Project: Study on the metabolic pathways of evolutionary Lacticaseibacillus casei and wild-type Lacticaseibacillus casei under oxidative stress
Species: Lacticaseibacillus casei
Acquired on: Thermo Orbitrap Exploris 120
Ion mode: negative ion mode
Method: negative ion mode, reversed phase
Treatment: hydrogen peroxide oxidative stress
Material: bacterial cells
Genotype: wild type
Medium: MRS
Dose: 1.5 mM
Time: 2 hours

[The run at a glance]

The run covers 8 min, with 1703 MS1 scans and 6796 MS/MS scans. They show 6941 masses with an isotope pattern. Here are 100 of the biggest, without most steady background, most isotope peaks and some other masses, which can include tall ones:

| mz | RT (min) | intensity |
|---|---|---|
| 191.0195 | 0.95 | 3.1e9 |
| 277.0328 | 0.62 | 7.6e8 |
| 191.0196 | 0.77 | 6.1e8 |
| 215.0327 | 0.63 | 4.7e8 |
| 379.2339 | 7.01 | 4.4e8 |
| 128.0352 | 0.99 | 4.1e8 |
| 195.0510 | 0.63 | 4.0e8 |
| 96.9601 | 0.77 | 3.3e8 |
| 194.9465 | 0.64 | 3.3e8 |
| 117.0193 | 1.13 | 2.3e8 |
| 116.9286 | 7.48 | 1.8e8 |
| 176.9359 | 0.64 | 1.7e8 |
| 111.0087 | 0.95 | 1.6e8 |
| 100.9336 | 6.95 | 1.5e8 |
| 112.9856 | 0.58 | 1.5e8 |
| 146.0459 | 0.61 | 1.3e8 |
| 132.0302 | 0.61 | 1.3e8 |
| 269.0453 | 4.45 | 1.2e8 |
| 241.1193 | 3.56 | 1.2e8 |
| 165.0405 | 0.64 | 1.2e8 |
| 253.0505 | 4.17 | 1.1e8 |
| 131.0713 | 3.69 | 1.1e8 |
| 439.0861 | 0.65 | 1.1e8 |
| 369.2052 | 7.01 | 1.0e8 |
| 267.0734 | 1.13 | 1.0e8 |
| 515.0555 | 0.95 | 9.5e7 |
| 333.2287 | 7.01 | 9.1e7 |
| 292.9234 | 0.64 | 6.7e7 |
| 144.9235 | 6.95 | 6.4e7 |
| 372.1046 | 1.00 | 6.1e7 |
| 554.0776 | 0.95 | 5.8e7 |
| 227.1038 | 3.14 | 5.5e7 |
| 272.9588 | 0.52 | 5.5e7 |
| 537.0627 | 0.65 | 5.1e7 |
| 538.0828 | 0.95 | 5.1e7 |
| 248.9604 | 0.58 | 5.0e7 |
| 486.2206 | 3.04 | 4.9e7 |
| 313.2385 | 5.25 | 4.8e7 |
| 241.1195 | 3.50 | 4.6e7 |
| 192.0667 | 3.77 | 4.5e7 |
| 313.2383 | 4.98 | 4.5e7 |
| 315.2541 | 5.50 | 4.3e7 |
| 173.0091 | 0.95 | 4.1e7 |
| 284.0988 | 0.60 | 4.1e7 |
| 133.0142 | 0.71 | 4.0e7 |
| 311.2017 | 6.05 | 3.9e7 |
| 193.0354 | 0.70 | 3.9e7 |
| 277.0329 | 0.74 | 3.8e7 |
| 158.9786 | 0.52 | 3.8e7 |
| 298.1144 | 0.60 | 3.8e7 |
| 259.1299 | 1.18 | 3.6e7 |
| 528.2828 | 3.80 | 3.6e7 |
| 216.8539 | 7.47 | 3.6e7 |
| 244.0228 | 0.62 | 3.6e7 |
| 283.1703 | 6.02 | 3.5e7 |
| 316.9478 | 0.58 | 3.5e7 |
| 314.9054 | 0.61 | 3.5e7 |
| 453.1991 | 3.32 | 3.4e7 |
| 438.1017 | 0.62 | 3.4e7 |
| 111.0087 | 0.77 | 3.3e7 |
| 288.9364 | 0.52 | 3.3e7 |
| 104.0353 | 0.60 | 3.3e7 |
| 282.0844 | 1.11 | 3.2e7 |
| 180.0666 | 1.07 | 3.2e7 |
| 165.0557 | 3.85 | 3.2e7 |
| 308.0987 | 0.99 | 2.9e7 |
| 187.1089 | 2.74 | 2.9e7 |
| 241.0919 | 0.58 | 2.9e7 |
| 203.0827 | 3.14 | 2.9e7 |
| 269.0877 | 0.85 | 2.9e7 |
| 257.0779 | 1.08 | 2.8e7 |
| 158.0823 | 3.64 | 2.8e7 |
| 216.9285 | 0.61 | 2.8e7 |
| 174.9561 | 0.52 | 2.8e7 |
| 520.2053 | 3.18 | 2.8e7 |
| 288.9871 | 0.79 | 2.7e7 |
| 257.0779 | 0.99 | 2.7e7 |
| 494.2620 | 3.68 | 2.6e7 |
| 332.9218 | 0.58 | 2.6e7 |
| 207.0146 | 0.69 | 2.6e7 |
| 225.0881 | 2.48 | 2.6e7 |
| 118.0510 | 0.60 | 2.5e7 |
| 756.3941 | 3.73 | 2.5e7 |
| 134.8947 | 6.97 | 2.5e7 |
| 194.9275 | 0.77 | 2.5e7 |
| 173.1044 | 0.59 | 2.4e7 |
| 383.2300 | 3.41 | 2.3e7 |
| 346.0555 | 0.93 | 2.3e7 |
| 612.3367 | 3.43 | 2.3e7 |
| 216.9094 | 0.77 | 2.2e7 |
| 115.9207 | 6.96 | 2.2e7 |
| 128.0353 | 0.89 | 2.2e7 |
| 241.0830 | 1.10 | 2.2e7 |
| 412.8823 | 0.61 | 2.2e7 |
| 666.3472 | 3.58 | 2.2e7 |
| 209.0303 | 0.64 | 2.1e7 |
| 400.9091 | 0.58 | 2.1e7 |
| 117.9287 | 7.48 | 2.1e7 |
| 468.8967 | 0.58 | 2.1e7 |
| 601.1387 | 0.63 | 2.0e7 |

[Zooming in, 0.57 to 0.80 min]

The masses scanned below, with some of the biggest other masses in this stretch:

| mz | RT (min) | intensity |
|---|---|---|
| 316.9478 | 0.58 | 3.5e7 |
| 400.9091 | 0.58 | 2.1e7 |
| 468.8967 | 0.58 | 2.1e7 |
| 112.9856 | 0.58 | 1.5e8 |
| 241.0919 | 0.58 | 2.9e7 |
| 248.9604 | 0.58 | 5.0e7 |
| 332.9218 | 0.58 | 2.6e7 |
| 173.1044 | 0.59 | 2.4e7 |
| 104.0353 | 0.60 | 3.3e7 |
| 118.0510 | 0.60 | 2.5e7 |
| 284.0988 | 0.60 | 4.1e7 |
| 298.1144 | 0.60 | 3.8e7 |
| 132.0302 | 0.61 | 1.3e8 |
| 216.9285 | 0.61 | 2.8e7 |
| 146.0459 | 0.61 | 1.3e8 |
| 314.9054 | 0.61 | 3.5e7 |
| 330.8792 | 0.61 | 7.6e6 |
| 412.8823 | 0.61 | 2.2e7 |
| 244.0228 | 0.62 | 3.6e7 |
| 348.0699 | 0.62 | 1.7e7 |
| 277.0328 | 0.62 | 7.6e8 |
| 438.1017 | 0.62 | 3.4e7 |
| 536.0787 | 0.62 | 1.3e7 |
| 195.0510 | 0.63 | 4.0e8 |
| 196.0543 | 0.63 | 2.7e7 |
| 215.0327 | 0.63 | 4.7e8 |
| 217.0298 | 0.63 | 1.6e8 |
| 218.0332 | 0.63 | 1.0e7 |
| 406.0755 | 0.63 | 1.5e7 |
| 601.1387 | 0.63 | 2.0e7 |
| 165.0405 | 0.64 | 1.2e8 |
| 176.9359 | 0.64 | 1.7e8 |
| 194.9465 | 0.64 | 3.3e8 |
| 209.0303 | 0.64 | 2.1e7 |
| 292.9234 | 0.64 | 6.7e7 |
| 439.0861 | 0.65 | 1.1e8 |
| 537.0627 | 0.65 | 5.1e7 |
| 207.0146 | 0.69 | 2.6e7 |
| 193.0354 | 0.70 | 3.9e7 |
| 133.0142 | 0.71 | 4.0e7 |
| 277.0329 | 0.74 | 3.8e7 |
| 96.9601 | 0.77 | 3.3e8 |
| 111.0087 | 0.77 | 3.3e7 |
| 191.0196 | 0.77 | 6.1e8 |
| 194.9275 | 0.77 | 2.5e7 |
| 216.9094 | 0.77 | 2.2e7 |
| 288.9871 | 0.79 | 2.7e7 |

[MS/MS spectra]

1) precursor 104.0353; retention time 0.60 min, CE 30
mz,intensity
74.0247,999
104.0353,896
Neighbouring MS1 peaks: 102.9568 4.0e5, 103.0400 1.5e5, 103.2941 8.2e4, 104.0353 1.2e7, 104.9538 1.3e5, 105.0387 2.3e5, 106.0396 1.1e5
[M-H]- of C3H7NO3: SERINE, NC(CO)C(=O)O. Confidence 0.91. Class: Carboxylic acids and derivatives.
Fragment ions: 74.0247 = C2H4NO2- glycinate | 104.0353 = precursor
Candidates for C3H7NO3 [M-H]-, with the chance of each: SERINE, NC(CO)C(=O)O (0.91) | other (0.09)

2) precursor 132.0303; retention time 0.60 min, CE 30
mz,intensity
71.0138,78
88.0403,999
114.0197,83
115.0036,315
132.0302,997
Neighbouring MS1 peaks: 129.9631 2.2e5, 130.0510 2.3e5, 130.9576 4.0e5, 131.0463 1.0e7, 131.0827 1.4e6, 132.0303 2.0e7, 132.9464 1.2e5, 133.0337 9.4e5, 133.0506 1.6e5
[M-H]- of C4H7NO4: Aspartic acid, NC(CC(=O)O)C(=O)O. Confidence 0.97. Class: Carboxylic acids and derivatives.
Fragment ions: 71.0138 = C3H3O2- loss of CH3NO2 | 88.0403 = C3H6NO2- loss of CO2 | 114.0197 = C4H4NO3- loss of H2O | 115.0036 = C4H3O4- loss of NH3 | 132.0302 = precursor
Candidates for C4H7NO4 [M-H]-, with the chance of each: Aspartic acid, NC(CC(=O)O)C(=O)O (0.97) | other (0.03)

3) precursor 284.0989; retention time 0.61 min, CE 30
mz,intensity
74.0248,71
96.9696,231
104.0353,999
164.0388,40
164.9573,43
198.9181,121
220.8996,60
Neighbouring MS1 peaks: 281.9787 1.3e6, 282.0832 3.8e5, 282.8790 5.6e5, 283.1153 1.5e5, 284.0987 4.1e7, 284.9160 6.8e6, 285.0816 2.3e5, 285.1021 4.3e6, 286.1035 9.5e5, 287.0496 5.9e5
Tentative composition C9H18NO9-. Confidence 0.65.
Fragment ions: 74.0248 = C2H4NO2- | 104.0353 = C3H6NO3-
Candidates for C9H19NO9 [M-H]-, with the chance of each: NC(CO)C(=O)OC(O)C(O)C(O)C(O)C(O)CO (in silico) (0.16) | other (0.84)

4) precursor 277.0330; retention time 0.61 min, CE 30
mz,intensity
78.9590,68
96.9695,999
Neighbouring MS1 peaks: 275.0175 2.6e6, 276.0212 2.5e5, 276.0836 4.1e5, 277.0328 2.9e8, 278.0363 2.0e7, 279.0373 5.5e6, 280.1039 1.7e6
Ion formula C6H14O10P-; adduct and structure open. Confidence 0.96. Class: Organic phosphoric acids and derivatives.
Fragment ions: 78.9590 = O3P- | 96.9695 = H2O4P-

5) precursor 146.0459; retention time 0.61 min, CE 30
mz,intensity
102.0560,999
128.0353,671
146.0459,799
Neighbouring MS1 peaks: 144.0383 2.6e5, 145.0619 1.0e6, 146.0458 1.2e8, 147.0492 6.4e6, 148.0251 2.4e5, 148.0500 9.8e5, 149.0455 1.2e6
[M-H]- of C5H9NO4: glutamic acid, NC(CCC(=O)O)C(=O)O. Confidence 0.96.
Fragment ions: 102.0560 = C4H8NO2- loss of CO2 | 128.0353 = C5H6NO3- loss of H2O | 146.0459 = precursor
Candidates for C5H9NO4 [M-H]-, with the chance of each: glutamic acid, NC(CCC(=O)O)C(=O)O (0.96) | other (0.04)

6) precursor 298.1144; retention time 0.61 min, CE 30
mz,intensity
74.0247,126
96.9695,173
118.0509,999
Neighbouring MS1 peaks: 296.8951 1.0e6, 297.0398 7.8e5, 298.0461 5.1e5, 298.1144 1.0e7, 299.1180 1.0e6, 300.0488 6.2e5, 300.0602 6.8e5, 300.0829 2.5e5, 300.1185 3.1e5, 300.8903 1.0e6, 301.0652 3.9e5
Likely formula C9H19NO7 ([M+HCOO]-, ion C10H20NO9-). Confidence 0.74.
Fragment ions: 74.0247 = C2H4NO2- | 118.0509 = C4H8NO3-
Candidates for C9H19NO7 [M+HCOO]-, with the chance of each: CC(O)C(N)C(=O)OCC(O)C(O)C(O)CO (in silico) (0.16) | other (0.84)

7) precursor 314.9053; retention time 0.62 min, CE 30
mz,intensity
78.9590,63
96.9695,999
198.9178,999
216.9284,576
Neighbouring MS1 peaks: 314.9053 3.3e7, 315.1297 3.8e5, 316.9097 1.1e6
Reads as inorganic or metal-containing ion. Confidence 0.80.

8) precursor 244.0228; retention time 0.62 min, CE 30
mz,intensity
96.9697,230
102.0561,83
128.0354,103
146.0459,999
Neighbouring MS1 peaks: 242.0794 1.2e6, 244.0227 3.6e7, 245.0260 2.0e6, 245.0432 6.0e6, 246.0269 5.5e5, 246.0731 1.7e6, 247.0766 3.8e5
Tentative composition C5H11NO8P-. Confidence 0.72. Class: Carboxylic acids and derivatives.
Fragment ions: 96.9697 = H2O4P- | 102.0561 = C4H8NO2- | 128.0354 = C5H6NO3- | 146.0459 = C5H8NO4- loss of H3PO4

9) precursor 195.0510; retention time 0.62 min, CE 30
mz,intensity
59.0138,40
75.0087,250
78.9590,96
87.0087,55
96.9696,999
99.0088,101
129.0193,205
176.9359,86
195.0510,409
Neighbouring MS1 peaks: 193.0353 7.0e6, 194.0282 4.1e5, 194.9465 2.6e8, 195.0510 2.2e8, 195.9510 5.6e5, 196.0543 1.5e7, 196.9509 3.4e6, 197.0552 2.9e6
Likely Gluconic acid, O=C(O)C(O)C(O)C(O)C(O)CO or a close isomer (C6H12O7, [M-H]-). Some main peaks are unassigned, so the spectrum may be mixed. The spectrum may be mixed.

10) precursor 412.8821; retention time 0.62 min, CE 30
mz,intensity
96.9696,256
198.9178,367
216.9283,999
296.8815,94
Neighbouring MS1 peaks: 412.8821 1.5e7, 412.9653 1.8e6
Reads as inorganic or metal-containing ion. Confidence 0.80.

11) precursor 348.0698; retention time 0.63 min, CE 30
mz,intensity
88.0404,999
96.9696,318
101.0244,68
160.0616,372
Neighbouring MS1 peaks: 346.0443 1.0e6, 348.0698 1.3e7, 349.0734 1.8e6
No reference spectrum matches. Ranked ion formulas (unconfirmed): C9H19NO11P- 0.58. If C9H19NO11P-: fragments: 160.0616 C6H10NO4-, 101.0244 C4H5O3-, 96.9696 H2O4P-, 88.0404 C3H6NO2-.

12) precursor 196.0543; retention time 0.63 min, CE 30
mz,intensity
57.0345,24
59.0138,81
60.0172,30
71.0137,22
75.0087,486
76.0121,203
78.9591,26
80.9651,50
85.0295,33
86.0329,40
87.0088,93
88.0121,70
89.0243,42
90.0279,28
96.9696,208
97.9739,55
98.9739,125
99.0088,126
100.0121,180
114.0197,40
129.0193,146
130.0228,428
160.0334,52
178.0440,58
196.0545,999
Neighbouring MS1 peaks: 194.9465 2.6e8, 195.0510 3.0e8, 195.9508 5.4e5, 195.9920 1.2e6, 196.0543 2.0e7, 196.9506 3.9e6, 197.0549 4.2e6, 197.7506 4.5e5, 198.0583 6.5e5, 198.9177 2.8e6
Ion formula C6H11O7-; adduct and structure open. What was isolated is the M+1 isotope of that ion.

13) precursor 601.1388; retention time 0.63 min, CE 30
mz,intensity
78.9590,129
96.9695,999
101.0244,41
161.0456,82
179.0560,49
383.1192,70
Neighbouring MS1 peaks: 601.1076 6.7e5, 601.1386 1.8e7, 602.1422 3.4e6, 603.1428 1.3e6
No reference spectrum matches. Ranked ion formulas (unconfirmed): C18H34O20P- 0.88. If right, neutral C18H35O20P, [M-H]-. If C18H34O20P-: peaks explained: 383.1192 C14H23O12-, 179.0560 C6H11O6-, 161.0456 C6H9O5-, 101.0244 C4H5O3-, 96.9695 H2O4P-, 78.9590 O3P-.

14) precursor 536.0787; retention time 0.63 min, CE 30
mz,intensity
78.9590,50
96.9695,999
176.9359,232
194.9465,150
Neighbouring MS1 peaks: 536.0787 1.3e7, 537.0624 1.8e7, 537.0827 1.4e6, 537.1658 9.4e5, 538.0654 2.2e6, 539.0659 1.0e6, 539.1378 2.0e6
Reads as inorganic or metal-containing ion. Confidence 0.80.

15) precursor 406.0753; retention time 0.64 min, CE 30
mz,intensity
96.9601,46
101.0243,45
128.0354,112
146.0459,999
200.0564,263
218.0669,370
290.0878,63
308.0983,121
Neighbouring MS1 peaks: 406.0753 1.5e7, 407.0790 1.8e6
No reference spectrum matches. No confident formula. Mass differences fit H3PO4 to 308.0983. Small ions: 146.0459 C5H8NO4-, 128.0354 C5H6NO3-.

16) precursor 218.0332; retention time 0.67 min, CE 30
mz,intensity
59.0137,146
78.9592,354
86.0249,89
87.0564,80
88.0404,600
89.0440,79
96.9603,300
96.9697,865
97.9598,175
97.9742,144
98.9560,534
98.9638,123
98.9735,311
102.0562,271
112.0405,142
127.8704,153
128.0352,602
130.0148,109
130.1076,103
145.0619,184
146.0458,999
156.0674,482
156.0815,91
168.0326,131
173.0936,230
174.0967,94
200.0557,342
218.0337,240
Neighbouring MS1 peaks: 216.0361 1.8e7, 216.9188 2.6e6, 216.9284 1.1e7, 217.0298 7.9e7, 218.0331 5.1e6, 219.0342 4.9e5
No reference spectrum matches. Ranked ion formulas (unconfirmed): C6H9N3O4P- 0.10. Small ions: 128.0352 C5H6NO3-, 112.0405 C5H6NO2-, 102.0562 C4H8NO2-, 88.0404 C3H6NO2-, 87.0564 C3H7N2O-, 86.0249 C3H4NO2-, 59.0137 C2H3O2-.

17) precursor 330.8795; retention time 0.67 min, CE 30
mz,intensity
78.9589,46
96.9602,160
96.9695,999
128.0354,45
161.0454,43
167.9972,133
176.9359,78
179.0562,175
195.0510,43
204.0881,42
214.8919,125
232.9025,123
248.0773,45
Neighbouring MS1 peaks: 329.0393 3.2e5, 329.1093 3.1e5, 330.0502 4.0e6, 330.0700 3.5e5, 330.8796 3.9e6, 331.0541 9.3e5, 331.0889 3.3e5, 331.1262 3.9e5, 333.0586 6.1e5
Probably not a sample metabolite as such: salt cluster ion, H7O12P3K-. Confidence 0.90.

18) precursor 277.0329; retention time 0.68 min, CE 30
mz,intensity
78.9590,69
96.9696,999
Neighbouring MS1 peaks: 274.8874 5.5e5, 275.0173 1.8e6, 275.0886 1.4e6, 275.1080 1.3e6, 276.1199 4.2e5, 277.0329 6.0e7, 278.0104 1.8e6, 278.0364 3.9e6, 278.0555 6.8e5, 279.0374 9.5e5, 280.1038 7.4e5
Likely formula C6H15O10P ([M-H]-, ion C6H14O10P-). Confidence 0.97.
Fragment ions: 78.9590 = O3P- | 96.9696 = H2O4P-
Candidates, with the chance of each: O=P(O)(O)OC(O)C(O)C(O)C(O)C(O)CO as [M-H]- (0.18) | Xylitol 5-phosphate, O=P(O)(O)OCC(O)C(O)C(O)CO as [M+HCOO]- (0.06) | O=P(O)(O)OCC(O)C(O)C(O)C(O)C(O)O as [M-H]- (in silico) (0.03) | other (0.73)

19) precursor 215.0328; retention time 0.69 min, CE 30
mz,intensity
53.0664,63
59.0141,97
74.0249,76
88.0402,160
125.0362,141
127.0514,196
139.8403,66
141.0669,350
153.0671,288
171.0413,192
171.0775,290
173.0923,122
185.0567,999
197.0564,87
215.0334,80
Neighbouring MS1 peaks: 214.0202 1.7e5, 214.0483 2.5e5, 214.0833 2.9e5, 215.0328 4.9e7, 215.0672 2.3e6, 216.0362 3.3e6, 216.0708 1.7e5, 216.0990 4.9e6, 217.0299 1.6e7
Ion formula C5H12O7P-; adduct and structure open. This scan alone may not settle the call. Some main peaks are unassigned, so the spectrum may be mixed.

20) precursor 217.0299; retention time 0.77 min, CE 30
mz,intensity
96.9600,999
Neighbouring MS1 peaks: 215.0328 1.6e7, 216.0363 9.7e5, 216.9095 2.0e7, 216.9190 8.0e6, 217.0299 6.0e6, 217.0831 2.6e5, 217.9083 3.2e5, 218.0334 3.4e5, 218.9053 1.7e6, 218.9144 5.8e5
Reads as inorganic or metal-containing ion. This scan alone may not settle the call. Confidence 0.78. The spectrum may be mixed.

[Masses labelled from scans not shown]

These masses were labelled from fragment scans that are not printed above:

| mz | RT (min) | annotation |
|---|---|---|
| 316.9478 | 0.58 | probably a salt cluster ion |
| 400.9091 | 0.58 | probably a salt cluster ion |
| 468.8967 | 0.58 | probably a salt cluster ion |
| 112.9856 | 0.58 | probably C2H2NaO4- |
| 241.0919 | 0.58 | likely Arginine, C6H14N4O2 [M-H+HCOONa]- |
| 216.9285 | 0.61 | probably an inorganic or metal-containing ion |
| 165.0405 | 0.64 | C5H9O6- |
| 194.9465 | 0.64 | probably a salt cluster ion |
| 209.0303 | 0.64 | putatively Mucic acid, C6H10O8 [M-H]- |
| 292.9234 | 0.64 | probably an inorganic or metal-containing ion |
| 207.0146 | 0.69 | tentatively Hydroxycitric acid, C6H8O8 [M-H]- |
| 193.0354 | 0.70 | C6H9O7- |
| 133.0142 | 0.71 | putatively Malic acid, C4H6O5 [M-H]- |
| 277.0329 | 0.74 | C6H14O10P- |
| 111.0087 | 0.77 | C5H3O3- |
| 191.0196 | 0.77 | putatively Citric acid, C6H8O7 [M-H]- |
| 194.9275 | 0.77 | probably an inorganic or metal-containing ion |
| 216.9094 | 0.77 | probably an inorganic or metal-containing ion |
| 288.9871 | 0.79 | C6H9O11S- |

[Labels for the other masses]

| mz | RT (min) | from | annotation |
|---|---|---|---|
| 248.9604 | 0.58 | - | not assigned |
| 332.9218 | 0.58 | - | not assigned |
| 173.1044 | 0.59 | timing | probably [M-H]- of the molecule that gives 241.0919 (likely Arginine) |
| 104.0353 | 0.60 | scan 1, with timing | SERINE, C3H7NO3 [M-H]-, though it may just be an in-source fragment of the molecule that gives 284.0988 (tentatively C9H18NO9-) |
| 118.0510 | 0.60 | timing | probably an in-source fragment of the molecule that gives 298.1144 (C9H19NO7) |
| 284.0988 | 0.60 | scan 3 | tentatively C9H18NO9- |
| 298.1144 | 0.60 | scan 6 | probably C9H19NO7 [M+HCOO]- |
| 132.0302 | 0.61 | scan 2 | Aspartic acid, C4H7NO4 [M-H]- |
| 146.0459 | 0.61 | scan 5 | glutamic acid, C5H9NO4 [M-H]- |
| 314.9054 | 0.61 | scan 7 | probably an inorganic or metal-containing ion |
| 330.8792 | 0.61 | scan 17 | probably a salt cluster ion |
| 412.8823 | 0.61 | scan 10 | probably an inorganic or metal-containing ion |
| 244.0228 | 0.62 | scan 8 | tentatively C5H11NO8P- |
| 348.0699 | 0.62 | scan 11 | not assigned |
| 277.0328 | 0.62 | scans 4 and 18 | probably C6H15O10P [M-H]- |
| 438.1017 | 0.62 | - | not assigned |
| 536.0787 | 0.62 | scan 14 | probably an inorganic or metal-containing ion |
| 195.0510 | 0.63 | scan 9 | likely Gluconic acid or an isomer, C6H12O7 [M-H]- (the spectrum may be mixed) |
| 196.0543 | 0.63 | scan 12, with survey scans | probably an isotope peak of 195.0510 |
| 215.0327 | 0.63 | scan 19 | probably C5H12O7P- (the spectrum may be mixed) |
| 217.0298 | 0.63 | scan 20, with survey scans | probably an isotope peak of 215.0327 |
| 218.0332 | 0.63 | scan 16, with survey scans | probably an isotope peak of 215.0327 |
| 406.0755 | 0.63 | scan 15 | not assigned |
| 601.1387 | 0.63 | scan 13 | not assigned |
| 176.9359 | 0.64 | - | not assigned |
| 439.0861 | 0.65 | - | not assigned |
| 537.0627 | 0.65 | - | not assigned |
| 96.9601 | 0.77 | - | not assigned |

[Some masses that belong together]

- At 0.58 min, 2 masses probably come from one molecule, likely Arginine (C6H14N4O2): 241.0919 [M-H+HCOONa]- and 173.1044 [M-H]-.
- At 0.60 min, 2 masses probably come from one molecule, C9H19NO7: 298.1144 [M+HCOO]- and 118.0510 fragment.